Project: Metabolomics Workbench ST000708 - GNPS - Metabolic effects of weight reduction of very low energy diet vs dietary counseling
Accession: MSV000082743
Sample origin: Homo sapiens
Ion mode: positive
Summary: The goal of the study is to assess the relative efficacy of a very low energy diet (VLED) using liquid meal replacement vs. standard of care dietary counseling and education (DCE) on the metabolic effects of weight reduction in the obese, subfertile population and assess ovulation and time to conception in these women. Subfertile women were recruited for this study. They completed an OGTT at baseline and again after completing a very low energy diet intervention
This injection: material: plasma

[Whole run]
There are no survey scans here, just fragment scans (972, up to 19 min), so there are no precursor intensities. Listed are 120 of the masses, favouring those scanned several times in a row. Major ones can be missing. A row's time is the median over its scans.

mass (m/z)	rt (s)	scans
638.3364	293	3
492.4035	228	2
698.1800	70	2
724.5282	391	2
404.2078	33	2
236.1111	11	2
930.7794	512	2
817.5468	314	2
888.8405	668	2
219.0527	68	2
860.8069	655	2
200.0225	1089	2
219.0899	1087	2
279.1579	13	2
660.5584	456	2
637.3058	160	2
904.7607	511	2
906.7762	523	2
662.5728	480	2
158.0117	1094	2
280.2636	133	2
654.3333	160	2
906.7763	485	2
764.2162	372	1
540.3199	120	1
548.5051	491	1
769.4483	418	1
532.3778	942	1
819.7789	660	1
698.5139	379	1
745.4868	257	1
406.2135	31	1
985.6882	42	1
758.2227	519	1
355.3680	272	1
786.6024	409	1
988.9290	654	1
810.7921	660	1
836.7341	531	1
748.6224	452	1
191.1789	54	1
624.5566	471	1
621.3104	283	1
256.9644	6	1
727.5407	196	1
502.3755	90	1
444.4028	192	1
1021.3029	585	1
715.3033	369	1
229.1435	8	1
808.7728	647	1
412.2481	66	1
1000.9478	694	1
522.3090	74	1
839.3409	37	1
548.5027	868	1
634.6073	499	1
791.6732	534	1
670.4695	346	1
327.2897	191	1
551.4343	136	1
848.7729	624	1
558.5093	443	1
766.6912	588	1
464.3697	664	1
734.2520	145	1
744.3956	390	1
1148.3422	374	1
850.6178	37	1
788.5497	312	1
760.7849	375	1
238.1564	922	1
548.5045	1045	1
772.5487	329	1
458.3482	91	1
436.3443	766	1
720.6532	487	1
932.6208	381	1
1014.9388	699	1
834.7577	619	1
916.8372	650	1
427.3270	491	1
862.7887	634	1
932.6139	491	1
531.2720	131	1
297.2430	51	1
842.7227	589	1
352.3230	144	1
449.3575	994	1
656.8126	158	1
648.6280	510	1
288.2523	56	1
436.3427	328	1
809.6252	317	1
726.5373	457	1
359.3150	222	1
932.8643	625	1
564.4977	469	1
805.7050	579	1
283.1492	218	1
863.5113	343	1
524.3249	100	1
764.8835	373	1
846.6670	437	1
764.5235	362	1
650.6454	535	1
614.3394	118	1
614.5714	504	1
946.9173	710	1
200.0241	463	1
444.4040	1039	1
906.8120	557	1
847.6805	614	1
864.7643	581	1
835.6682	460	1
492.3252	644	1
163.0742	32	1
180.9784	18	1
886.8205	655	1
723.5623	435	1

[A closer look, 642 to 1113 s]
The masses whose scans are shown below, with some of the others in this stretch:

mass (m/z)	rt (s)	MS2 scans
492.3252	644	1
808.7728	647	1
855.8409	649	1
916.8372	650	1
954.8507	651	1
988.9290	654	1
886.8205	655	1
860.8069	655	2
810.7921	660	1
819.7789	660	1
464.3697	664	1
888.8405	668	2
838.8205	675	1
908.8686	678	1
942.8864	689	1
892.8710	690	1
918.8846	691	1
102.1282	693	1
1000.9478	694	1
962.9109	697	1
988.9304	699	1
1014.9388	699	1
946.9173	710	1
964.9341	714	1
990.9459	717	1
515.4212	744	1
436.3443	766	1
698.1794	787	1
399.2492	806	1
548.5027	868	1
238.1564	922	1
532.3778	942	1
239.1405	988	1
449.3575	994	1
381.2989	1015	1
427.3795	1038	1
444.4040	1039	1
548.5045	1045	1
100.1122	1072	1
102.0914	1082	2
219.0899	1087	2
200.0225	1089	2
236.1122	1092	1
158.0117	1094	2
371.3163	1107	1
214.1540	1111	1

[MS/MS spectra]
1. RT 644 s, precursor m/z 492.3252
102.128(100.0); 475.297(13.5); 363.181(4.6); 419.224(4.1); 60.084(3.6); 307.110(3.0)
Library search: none. Formula candidates: C28H47NO4P+ 0.69; C27H46N3O3S+ 0.24. Mass differences fit NH3 to 475.297. Low-mass fragments fit 102.128 C6H16N+.

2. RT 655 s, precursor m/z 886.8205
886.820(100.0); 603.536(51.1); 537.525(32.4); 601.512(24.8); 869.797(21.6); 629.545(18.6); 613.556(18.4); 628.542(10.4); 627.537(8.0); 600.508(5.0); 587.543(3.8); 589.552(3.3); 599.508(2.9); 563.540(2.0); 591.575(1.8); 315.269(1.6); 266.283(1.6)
Ion formula probably C57H108NO5+.
Fragment ions:
- 886.820 C57H108NO5+ (precursor)
- 869.797 C57H105O5+
- 628.542 C41H72O4+•
- 613.556 C41H73O3+
- 603.536 C39H71O4+
- 589.552 C39H73O3+
- 587.543 C39H71O3+
- 537.525 C35H69O3+

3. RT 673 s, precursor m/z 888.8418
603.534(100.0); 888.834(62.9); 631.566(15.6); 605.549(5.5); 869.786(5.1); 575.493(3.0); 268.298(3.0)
Ion formula probably C57H110NO5+.
Fragment ions:
- 888.834 C57H110NO5+ (precursor)
- 631.566 C41H75O4+
- 605.549 C39H73O4+
- 603.534 C39H71O4+

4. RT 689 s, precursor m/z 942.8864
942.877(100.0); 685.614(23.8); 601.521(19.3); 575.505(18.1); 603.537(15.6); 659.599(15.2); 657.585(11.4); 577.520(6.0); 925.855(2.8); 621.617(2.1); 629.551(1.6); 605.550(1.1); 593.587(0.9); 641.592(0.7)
C61H116NO5+; most likely C61H112O5 as [M+NH4]+. No structure assigned. Class: Glycerolipids.
Fragment ions:
- 942.877 C61H116NO5+ (precursor)
- 925.855 C61H113O5+
- 685.614 C45H81O4+
- 659.599 C43H79O4+
- 657.585 C43H77O4+
- 629.551 C41H73O4+
- 621.617 C41H81O3+
- 605.550 C39H73O4+
- 603.537 C39H71O4+
- 601.521 C39H69O4+
- 577.520 C37H69O4+
- 575.505 C37H67O4+

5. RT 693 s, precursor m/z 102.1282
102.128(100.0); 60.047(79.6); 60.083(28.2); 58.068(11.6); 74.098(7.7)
Ion formula probably C6H16N+. Some main peaks are unassigned, so the spectrum may be mixed.

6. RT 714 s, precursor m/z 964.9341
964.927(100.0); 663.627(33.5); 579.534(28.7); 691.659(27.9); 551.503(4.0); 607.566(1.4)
Ion formula probably C61H122NO6+.
Fragment ions:
- 964.927 C61H122NO6+ (precursor)
- 691.659 C45H87O4+
- 663.627 C43H83O4+
- 607.566 C39H75O4+
- 579.534 C37H71O4+
- 551.503 C35H67O4+

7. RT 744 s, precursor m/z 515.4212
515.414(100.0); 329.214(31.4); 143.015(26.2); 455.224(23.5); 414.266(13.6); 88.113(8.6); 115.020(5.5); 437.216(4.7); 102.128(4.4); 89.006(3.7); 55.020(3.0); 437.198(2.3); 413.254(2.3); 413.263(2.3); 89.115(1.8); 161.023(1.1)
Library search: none. No confident formula. Low-mass fragments fit 102.128 C6H16N+, 88.113 C5H14N+.

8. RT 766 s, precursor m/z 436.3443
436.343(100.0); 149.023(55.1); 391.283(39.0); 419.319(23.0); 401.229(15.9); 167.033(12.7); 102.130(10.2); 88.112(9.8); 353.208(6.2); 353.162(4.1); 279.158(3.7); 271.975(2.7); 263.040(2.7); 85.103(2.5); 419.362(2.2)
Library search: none. No confident formula. Mass differences fit NH3 to 419.319. Low-mass fragments fit 88.112 C5H14N+.

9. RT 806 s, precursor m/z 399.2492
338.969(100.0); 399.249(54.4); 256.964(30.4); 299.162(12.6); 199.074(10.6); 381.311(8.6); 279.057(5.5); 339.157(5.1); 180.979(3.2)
Ion formula probably C18H40O7P+. A better scan would help confirm this.

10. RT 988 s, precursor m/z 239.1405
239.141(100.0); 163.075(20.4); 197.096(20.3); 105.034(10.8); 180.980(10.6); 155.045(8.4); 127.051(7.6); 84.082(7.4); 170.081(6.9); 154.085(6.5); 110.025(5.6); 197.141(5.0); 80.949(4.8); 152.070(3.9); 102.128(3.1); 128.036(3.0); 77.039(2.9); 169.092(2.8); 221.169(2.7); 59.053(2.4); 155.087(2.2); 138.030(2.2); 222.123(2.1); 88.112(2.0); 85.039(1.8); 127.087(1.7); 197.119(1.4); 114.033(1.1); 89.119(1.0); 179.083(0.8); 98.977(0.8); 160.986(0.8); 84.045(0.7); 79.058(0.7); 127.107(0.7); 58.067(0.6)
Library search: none. No confident formula. Low-mass fragments fit 127.087 C6H11N2O+, 102.128 C6H16N+, 88.112 C5H14N+, 85.039 C3H5N2O+, 77.039 C6H5+.

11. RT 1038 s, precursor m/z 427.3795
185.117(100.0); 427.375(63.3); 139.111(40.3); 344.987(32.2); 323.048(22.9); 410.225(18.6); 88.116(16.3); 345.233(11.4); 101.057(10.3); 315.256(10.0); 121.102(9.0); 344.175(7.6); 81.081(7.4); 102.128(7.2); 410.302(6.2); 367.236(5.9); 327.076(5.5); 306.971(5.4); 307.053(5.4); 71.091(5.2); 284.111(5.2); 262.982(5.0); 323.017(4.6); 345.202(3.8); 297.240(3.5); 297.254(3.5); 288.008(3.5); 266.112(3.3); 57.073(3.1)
C26H51O4+; most likely C26H50O4 as [M+H]+. No structure assigned.
Candidates for C26H50O4 [M+H]+, with the chance of each:
- 27% Dioctyl sebacate, CCCCCCCCOC(=O)CCCCCCCCC(=O)OCCCCCCCC
- 7% bis (2ethylhexyl) sebacate, CCCCC(CC)COC(=O)CCCCCCCCC(=O)OCC(CC)CCCC
- 66% something else
Fragment ions:
- 427.375 C26H51O4+ (precursor)
- 185.117 C10H17O3+
- 139.111 C9H15O+
- 121.102 C9H13+

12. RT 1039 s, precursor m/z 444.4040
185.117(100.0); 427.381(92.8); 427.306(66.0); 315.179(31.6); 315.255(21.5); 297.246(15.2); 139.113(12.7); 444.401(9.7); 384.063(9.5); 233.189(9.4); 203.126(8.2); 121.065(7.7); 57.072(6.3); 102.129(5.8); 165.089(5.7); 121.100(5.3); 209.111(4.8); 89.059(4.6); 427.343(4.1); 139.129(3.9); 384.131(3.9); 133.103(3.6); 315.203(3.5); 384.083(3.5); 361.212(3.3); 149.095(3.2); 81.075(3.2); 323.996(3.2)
Elutes with scan 11, and the two masses fit one molecule, C26H50O4, as [M+H]+ there and [M+NH4]+ here. So this ion is probably C26H54NO4+.

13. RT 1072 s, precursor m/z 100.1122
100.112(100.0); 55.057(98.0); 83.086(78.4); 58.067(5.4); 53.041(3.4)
Ion formula C6H14N+; adduct and structure open.

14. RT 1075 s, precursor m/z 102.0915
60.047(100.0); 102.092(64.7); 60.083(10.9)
Ion formula probably C5H12NO+. Some main peaks are unassigned, so the spectrum may be mixed.

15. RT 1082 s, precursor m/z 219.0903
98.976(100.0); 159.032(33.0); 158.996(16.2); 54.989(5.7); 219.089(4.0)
Likely metal adduct ion.

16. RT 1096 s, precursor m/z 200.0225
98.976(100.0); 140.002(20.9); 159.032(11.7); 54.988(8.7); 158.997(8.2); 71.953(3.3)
Reads as calcium adduct ion (CaC6H10NO4+).

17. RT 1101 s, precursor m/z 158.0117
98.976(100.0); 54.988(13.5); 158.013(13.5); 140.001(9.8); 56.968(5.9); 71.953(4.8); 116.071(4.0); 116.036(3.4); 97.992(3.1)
Likely inorganic or metal-containing ion.

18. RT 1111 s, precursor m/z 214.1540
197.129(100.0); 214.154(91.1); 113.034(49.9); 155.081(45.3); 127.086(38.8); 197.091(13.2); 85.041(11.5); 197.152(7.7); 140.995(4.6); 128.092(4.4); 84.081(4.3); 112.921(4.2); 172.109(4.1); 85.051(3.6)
Ion formula probably C10H20N3O2+.
Fragment ions:
- 214.154 C10H20N3O2+ (precursor)
- 197.129 C10H17N2O2+
- 155.081 C7H11N2O2+
- 127.086 C6H11N2O+
- 113.034 C4H5N2O2+
- 85.041 C3H5N2O+
- 84.081 C5H10N+

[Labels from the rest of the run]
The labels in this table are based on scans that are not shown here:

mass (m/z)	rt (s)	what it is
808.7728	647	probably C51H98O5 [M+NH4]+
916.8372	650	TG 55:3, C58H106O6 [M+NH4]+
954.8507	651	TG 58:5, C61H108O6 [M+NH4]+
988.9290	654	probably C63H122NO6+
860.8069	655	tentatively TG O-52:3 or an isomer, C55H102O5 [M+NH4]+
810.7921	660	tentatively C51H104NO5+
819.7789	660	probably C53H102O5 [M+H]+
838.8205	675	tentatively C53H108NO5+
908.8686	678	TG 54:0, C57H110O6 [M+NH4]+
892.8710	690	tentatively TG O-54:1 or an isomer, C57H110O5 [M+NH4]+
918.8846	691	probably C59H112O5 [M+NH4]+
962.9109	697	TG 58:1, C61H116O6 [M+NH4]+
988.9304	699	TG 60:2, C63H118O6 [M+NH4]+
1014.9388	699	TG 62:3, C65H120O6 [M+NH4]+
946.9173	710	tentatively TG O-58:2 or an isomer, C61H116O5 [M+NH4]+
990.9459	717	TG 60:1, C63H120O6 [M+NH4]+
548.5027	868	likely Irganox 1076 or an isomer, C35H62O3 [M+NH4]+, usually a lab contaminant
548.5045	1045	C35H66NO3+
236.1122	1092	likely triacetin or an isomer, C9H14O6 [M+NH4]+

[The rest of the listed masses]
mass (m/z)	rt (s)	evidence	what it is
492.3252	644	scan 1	unknown
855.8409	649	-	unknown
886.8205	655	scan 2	tentatively C57H108NO5+
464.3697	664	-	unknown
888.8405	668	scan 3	tentatively C57H110NO5+
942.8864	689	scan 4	probably C61H112O5 [M+NH4]+
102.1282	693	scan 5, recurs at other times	tentatively C6H16N+ (the spectrum may be mixed) (perhaps background, or a peak's tail)
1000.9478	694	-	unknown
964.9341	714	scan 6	tentatively C61H122NO6+
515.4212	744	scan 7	unknown
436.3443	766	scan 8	unknown
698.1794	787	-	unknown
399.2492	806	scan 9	tentatively C18H40O7P+
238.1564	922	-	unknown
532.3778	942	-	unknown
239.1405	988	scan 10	unknown
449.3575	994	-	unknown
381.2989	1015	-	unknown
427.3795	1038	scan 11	probably C26H50O4 [M+H]+
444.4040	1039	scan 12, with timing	probably [M+NH4]+ of the molecule that gives 427.3795 (C26H50O4)
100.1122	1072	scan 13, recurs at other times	probably C6H14N+ (perhaps background, or a peak's tail)
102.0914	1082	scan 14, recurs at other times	tentatively C5H12NO+ (the spectrum may be mixed) (perhaps background, or a peak's tail)
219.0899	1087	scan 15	probably a metal adduct ion
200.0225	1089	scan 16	probably a calcium adduct ion
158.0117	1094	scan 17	probably an inorganic or metal-containing ion
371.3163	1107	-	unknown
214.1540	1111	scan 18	tentatively C10H20N3O2+

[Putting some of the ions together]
- At 1038 s, 2 masses probably come from one molecule, C26H50O4: 427.3795 [M+H]+ and 444.4040 [M+NH4]+.